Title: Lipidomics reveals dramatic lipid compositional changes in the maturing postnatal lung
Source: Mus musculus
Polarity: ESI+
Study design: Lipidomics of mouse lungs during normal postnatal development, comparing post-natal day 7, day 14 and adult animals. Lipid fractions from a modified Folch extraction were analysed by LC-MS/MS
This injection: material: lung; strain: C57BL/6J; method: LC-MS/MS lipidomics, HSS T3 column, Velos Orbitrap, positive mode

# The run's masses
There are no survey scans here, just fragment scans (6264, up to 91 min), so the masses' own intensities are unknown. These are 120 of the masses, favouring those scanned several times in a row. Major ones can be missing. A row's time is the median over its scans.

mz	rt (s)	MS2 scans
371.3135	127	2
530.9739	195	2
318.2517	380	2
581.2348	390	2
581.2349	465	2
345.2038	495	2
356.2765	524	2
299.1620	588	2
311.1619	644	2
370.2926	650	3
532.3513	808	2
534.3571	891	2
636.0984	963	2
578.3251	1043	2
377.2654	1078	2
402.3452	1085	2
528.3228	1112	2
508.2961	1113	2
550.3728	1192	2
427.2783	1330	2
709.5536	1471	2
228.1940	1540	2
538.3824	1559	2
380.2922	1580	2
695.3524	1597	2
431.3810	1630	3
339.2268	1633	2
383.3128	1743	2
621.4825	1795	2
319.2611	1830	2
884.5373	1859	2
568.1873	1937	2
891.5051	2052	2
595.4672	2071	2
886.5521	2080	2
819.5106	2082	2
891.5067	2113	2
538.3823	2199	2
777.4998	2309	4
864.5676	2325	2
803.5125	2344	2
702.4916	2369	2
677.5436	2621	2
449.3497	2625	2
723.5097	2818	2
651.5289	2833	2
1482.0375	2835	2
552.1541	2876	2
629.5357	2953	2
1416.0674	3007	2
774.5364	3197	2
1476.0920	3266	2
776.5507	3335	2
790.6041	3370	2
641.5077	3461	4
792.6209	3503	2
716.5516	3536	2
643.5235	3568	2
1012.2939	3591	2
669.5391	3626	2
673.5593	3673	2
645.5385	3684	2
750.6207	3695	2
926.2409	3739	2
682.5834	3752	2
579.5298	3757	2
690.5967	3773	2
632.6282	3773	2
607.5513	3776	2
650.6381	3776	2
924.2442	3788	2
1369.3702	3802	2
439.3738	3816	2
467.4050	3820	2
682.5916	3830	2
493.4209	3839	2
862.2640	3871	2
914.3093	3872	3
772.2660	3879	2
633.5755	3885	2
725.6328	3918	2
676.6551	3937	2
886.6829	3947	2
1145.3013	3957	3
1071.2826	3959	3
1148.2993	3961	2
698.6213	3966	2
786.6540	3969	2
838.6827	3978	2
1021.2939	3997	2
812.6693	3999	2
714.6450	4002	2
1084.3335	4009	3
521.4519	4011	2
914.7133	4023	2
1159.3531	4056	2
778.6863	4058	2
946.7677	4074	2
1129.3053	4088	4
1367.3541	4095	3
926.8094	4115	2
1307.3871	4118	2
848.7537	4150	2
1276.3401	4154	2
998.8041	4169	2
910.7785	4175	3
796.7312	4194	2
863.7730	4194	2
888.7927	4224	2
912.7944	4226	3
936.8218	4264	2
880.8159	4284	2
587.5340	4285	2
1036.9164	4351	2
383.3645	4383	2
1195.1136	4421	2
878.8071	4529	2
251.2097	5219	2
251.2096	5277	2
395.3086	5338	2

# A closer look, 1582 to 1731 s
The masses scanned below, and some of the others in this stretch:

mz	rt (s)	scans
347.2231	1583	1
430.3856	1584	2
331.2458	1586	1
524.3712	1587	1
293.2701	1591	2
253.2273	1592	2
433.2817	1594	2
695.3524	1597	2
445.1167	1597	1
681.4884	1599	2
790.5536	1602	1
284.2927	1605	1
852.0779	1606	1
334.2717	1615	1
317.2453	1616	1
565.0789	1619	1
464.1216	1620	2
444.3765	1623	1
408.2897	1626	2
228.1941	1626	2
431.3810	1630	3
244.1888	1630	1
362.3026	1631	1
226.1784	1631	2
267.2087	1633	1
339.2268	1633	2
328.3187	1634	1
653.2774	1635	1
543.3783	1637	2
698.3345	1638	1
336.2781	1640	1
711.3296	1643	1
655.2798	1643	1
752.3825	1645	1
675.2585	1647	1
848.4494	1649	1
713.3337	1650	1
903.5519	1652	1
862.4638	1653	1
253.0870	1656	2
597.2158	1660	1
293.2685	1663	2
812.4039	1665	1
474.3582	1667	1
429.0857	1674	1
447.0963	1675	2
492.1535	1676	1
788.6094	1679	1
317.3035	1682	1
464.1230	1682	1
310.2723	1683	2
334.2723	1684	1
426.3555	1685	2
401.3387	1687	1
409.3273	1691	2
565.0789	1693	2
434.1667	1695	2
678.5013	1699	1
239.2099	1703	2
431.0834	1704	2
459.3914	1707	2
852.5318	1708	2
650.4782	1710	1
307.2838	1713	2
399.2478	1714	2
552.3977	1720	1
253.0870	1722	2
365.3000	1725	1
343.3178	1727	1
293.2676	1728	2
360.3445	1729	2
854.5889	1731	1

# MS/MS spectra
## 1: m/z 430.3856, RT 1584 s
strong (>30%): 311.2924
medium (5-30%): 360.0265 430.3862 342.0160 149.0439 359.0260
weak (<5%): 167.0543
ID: Ranked ion formulas (unconfirmed): C25H52NO4+, score 0.13. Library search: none.

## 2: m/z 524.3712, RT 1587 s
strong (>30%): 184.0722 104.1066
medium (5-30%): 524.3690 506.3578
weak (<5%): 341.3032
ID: Ranked ion formulas (unconfirmed): C33H50NO4+, score 0.58. If right, neutral C33H49NO4, [M+H]+. If C33H50NO4+: assigned product ions: 506.3578 C33H48NO3+, 104.1066 C5H14NO+. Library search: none.

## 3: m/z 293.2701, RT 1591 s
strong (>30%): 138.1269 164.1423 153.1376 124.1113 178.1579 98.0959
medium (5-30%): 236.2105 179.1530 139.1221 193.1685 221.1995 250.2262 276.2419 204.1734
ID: Fragments with one fitting formula: 164.1423 C11H18N+, 153.1376 C9H17N2+, 139.1221 C8H15N2+, 138.1269 C9H16N+, 124.1113 C8H14N+, 98.0959 C6H12N+. No confident formula. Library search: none.

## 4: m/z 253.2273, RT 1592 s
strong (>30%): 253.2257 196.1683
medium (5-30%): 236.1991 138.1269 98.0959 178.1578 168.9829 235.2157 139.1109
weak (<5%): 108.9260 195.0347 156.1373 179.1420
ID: Ion C15H29N2O+, likely [M+H]+ of C15H28N2O; structure open. Estimated probability 0.72.
Peaks: 98.0959 C6H12N+; 138.1269 C9H16N+; 139.1109 C9H15O+; 156.1373 C9H18NO+ (loss of C6H11N); 178.1578 C12H20N+ (loss of C3H9NO); 196.1683 C12H22NO+ (loss of C3H7N); 235.2157 C15H27N2+ (loss of H2O); 236.1991 C15H26NO+ (loss of NH3); 253.2257 precursor

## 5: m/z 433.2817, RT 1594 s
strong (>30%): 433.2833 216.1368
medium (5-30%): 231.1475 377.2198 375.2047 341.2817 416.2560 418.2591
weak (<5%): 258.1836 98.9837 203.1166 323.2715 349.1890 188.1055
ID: [M+H]+ of C28H36N2O2; best candidate, uncertain: CCOc1ccc2c(c1)C(C)=CC(C)(C)N2c1cc(OCC)cc2c1NC(C)(C)C=C2C. Estimated probability 0.60. Class: Quinolines and derivatives.
Structure candidates for C28H36N2O2 [M+H]+, most likely first: CCOc1ccc2c(c1)C(C)=CC(C)(C)N2c1cc(OCC)cc2c1NC(C)(C)C=C2C (60%); none of these (40%)
Peaks: 188.1055 C12H14NO+; 203.1166 C12H15N2O+; 216.1368 C14H18NO+; 231.1475 C14H19N2O+; 258.1836 C17H24NO+; 323.2715 C24H35+; 349.1890 C22H25N2O2+ (loss of C6H12); 375.2047 C24H27N2O2+ (loss of C4H10); 377.2198 C24H29N2O2+ (loss of C4H8); 416.2560 C28H34NO2+ (loss of NH3); 418.2591 C27H34N2O2+•; 433.2833 precursor

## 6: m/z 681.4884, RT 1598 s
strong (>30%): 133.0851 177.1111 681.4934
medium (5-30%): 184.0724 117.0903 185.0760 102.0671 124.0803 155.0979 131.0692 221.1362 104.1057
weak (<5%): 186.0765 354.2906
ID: Fragments with one fitting formula: 133.0851 C6H13O3+, 117.0903 C6H13O2+, 104.1057 C5H14NO+. Possible markers: 133.0851 (polyethylene glycol unit). No confident formula. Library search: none.

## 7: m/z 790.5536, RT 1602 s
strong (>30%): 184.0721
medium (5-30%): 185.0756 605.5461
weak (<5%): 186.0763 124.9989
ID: Ion C42H81NO10P+, likely [M+H]+ of C42H80NO10P; structure open. Estimated probability 0.93. Class: Glycerophospholipids.
Peaks: 184.0721 C5H15NO4P+; 605.5461 C39H73O4+

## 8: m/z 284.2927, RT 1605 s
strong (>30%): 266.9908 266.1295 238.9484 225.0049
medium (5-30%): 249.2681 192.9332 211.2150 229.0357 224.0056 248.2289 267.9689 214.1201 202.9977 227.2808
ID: Tentative composition C18H38NO+. Much of the strong signal is not assigned to this ion.

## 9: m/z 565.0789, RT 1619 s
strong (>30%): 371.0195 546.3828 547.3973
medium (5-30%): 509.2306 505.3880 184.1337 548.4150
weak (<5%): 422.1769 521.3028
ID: Tentative composition C16H27N2O16P2+. A better scan would help confirm this.

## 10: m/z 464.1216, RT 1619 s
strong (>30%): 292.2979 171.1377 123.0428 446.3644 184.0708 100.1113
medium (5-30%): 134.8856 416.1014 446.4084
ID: Fragments with one fitting formula: 171.1377 C10H19O2+, 100.1113 C6H14N+. No confident formula. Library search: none.

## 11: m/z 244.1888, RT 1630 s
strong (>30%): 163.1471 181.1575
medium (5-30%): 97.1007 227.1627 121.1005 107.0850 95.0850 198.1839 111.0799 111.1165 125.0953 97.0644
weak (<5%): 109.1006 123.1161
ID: The ion is C13H26NO3+. Estimated probability 1.00.
Peaks: 95.0850 C7H11+; 97.0644 C6H9O+; 97.1007 C7H13+; 107.0850 C8H11+; 109.1006 C8H13+; 111.0799 C7H11O+; 111.1165 C8H15+; 121.1005 C9H13+; 123.1161 C9H15+; 125.0953 C8H13O+; 163.1471 C12H19+; 181.1575 C12H21O+ (loss of CH5NO2); 198.1839 C12H24NO+ (loss of CH2O2); 227.1627 C13H23O3+ (loss of NH3)

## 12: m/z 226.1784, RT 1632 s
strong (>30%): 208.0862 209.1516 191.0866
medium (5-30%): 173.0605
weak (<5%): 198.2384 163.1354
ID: Tentative composition C13H24NO2+. Much of the strong signal is not assigned to this ion.

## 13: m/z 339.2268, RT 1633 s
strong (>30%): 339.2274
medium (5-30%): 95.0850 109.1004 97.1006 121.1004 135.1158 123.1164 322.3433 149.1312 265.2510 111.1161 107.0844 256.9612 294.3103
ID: Tentative composition C21H32NaO2+. Estimated probability 0.56.
Peaks: 95.0850 C7H11+; 97.1006 C7H13+; 107.0844 C8H11+; 109.1004 C8H13+; 111.1161 C8H15+; 121.1004 C9H13+; 123.1164 C9H15+; 135.1158 C10H15+; 149.1312 C11H17+; 339.2274 precursor

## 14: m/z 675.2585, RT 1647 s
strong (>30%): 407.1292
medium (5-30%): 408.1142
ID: Ranked ion formulas (unconfirmed): C32H44NaO14+, score 0.09. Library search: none.

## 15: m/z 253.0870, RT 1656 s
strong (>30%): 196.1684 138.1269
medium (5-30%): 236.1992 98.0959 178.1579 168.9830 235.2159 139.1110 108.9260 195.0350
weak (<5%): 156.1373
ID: Fragments with one fitting formula: 139.1110 C9H15O+. No confident formula. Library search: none.

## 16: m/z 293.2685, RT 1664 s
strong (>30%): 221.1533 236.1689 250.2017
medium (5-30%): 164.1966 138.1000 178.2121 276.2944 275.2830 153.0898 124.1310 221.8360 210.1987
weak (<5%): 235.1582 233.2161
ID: The ion is C17H33N4+. A better scan would help confirm this. Much of the strong signal is not assigned to this ion.

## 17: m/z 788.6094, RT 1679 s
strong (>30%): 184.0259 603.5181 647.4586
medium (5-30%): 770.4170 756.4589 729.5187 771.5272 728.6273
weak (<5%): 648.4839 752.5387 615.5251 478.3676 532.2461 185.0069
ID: Tentative composition C44H87NO8P+. Estimated probability 0.64. Class: Glycerophospholipids.
Peaks: 647.4586 C35H68O8P+

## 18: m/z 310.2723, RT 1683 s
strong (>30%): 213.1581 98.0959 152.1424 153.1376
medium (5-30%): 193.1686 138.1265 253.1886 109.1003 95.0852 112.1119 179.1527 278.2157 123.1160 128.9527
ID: Tentative composition C19H36NO2+. A better scan would help confirm this.

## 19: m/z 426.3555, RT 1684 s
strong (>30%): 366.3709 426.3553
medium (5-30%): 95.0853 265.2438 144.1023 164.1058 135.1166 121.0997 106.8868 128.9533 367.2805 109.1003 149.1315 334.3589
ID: Tentative composition C25H48NO4+. A better scan would help confirm this. Estimated probability 0.83.
Peaks: 95.0853 C7H11+; 109.1003 C8H13+; 121.0997 C9H13+; 135.1166 C10H15+; 149.1315 C11H17+; 164.1058 C10H14NO+; 367.2805 C22H39O4+ (loss of C3H9N); 426.3553 precursor

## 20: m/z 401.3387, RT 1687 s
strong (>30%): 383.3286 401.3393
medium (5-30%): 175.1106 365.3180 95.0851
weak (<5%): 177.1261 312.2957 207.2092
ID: The ion is C27H45O2+. Estimated probability 1.00. Class: Steroids and steroid derivatives.
Peaks: 95.0851 C7H11+; 175.1106 C12H15O+; 177.1261 C12H17O+; 365.3180 C27H41+ (loss of 2 H2O); 383.3286 C27H43O+ (loss of H2O); 401.3393 precursor

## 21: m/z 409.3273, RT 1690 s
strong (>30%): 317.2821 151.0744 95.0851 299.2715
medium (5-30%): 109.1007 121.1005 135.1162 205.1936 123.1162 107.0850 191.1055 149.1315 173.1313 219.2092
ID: Likely the lipid MG 22:3 (C25H44O4, [M+H]+). Estimated probability 0.89.
Peaks: 95.0851 C7H11+; 107.0850 C8H11+; 109.1007 C8H13+; 121.1005 C9H13+; 123.1162 C9H15+; 135.1162 C10H15+; 149.1315 C11H17+; 151.0744 C9H11O2+; 173.1313 C13H17+; 191.1055 C12H15O2+; 205.1936 C15H25+; 219.2092 C16H27+; 299.2715 C22H35+; 317.2821 C22H37O+ (loss of C3H8O3)

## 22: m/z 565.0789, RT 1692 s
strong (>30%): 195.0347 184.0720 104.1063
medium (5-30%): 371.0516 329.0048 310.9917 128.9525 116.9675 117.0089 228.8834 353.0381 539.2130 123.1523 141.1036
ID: [M+H]+ of C16H26N2O16P2; a weak lead is dTDP-D-glucose, Cc1cn(C2CC(O)C(COP(=O)(O)OP(=O)(O)OC3OC(CO)C(O)C(O)C3O)O2)c(=O)[nH]c1=O or something close to it. A better scan would help confirm this. Estimated probability 0.52.
Peaks: 104.1063 C5H14NO+; 184.0720 C5H15NO4P+; 310.9917 C5H13O11P2+; 353.0381 C8H19O11P2+; 371.0516 C15H16O9P+

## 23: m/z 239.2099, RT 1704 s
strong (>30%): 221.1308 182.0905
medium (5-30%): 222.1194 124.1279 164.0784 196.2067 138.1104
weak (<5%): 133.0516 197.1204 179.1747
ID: The ion is C14H27N2O+. A better scan would help confirm this. Much of the strong signal is not assigned to this ion.

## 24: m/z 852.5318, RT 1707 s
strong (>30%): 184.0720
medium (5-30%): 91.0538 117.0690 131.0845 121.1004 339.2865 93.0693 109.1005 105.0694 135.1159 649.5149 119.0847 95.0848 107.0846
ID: A weak lead: PS 40:6;O, C46H78NO11P, [M+H]+. Estimated probability 0.69.
Peaks: 91.0538 C7H7+; 93.0693 C7H9+; 95.0848 C7H11+; 105.0694 C8H9+; 107.0846 C8H11+; 109.1005 C8H13+; 117.0690 C9H9+; 119.0847 C9H11+; 121.1004 C9H13+; 131.0845 C10H11+; 135.1159 C10H15+; 184.0720 C5H15NO4P+; 339.2865 C21H39O3+

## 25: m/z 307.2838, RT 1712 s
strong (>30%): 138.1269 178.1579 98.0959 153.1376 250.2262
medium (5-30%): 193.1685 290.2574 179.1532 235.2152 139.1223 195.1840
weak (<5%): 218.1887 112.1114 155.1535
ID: Ion C18H35N4+, likely [M+H]+ of C18H34N4; structure open. Estimated probability 0.99.
Structure candidates for C18H34N4 [M+H]+, most likely first: CC1(C)CC(=NN=C2CC(C)(C)NC(C)(C)C2)CC(C)(C)N1 (22%); CCC1CC(=NN=C2CC(C)(C)NC(C)(C)C2)CC(C)(C)N1 (9%); none of these (69%)
Peaks: 98.0959 C6H12N+; 112.1114 C7H14N+; 138.1269 C9H16N+; 139.1223 C8H15N2+; 153.1376 C9H17N2+; 178.1579 C12H20N+; 179.1532 C11H19N2+; 193.1685 C12H21N2+; 195.1840 C12H23N2+; 218.1887 C15H24N+ (loss of C3H11N3); 235.2152 C15H27N2+ (loss of C3H8N2); 250.2262 C15H28N3+ (loss of C3H7N); 290.2574 C18H32N3+ (loss of NH3)

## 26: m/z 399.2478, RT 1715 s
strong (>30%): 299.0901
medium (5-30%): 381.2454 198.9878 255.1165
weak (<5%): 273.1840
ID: The ion is C18H40O7P+. A better scan would help confirm this. Much of the strong signal is not assigned to this ion.

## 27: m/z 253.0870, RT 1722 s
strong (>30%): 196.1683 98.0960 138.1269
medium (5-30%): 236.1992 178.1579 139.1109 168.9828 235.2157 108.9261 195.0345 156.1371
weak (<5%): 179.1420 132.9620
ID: Fragments with one fitting formula: 139.1109 C9H15O+. No confident formula. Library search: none.

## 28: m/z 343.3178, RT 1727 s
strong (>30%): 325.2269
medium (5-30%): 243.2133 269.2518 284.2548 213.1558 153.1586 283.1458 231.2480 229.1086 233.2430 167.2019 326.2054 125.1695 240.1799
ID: Tentative composition C21H43O3+. Much of the strong signal is not assigned to this ion.

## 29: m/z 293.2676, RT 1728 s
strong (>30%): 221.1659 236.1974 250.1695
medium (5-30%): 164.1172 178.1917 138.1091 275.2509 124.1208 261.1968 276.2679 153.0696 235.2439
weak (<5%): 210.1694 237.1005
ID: The ion is C17H33N4+. A better scan would help confirm this. Much of the strong signal is not assigned to this ion.

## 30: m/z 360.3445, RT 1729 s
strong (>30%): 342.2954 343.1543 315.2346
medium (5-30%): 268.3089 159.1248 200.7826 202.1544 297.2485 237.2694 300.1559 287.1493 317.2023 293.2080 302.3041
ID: Tentative composition C21H46NO3+. Much of the strong signal is not assigned to this ion.

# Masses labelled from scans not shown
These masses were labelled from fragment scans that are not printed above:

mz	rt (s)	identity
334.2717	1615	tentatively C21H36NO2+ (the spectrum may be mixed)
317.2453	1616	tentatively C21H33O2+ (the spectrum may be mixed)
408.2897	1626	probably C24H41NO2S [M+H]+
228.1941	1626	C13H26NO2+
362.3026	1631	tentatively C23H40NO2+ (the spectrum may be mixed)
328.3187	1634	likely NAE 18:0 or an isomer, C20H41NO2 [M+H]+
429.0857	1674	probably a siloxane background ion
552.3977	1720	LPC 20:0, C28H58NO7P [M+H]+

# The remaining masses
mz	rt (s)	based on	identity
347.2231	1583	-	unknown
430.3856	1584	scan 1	unknown
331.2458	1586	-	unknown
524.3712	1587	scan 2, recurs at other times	unknown (perhaps background, or a peak's tail)
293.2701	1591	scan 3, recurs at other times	unknown (perhaps background, or a peak's tail)
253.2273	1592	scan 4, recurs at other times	probably C15H28N2O [M+H]+ (perhaps background, or a peak's tail)
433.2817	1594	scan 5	tentatively CCOc1ccc2c(c1)C(C)=CC(C)(C)N2c1cc(OCC)cc2c1NC(C)(C)C=C2C, C28H36N2O2 [M+H]+, usually a lab contaminant
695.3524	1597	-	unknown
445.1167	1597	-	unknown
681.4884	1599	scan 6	unknown
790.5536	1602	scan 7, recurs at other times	probably C42H80NO10P [M+H]+ (perhaps background, or a peak's tail)
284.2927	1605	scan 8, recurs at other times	tentatively C18H38NO+ (the spectrum may be mixed) (perhaps background, or a peak's tail)
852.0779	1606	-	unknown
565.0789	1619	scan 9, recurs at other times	tentatively C16H27N2O16P2+ (perhaps background, or a peak's tail)
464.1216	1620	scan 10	unknown
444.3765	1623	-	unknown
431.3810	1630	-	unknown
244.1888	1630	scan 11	C13H26NO3+
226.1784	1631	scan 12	tentatively C13H24NO2+ (the spectrum may be mixed)
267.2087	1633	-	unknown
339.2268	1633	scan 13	tentatively C21H32NaO2+
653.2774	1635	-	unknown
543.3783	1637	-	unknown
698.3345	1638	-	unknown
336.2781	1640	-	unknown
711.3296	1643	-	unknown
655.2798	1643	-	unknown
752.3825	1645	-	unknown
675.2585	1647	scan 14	unknown
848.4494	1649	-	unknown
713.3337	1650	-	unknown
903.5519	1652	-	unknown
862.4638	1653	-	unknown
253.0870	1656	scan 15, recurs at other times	unknown (perhaps background, or a peak's tail)
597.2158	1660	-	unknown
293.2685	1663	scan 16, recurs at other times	probably C17H33N4+ (the spectrum may be mixed) (perhaps background, or a peak's tail)
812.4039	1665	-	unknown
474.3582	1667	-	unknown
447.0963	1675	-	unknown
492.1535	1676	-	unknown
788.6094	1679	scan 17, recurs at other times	tentatively C44H87NO8P+ (perhaps background, or a peak's tail)
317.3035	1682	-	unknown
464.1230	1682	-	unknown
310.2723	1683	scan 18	tentatively C19H36NO2+
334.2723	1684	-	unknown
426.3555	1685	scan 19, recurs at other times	tentatively C25H48NO4+ (perhaps background, or a peak's tail)
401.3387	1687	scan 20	C27H45O2+
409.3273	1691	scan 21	likely MG 22:3, C25H44O4 [M+H]+
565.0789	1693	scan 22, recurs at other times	tentatively dTDP-D-glucose or an isomer, C16H26N2O16P2 [M+H]+ (perhaps background, or a peak's tail)
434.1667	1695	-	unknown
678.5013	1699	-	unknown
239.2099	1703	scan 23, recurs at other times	probably C14H27N2O+ (the spectrum may be mixed) (perhaps background, or a peak's tail)
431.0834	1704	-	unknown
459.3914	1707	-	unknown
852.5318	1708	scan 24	tentatively PS 40:6;O, C46H78NO11P [M+H]+
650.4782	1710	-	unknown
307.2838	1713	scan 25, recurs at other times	probably C18H34N4 [M+H]+ (perhaps background, or a peak's tail)
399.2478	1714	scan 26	probably C18H40O7P+ (the spectrum may be mixed)
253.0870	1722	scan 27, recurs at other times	unknown (perhaps background, or a peak's tail)
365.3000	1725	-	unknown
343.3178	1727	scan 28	tentatively C21H43O3+ (the spectrum may be mixed)
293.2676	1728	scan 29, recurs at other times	probably C17H33N4+ (the spectrum may be mixed) (perhaps background, or a peak's tail)
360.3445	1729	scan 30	tentatively C21H46NO3+ (the spectrum may be mixed)
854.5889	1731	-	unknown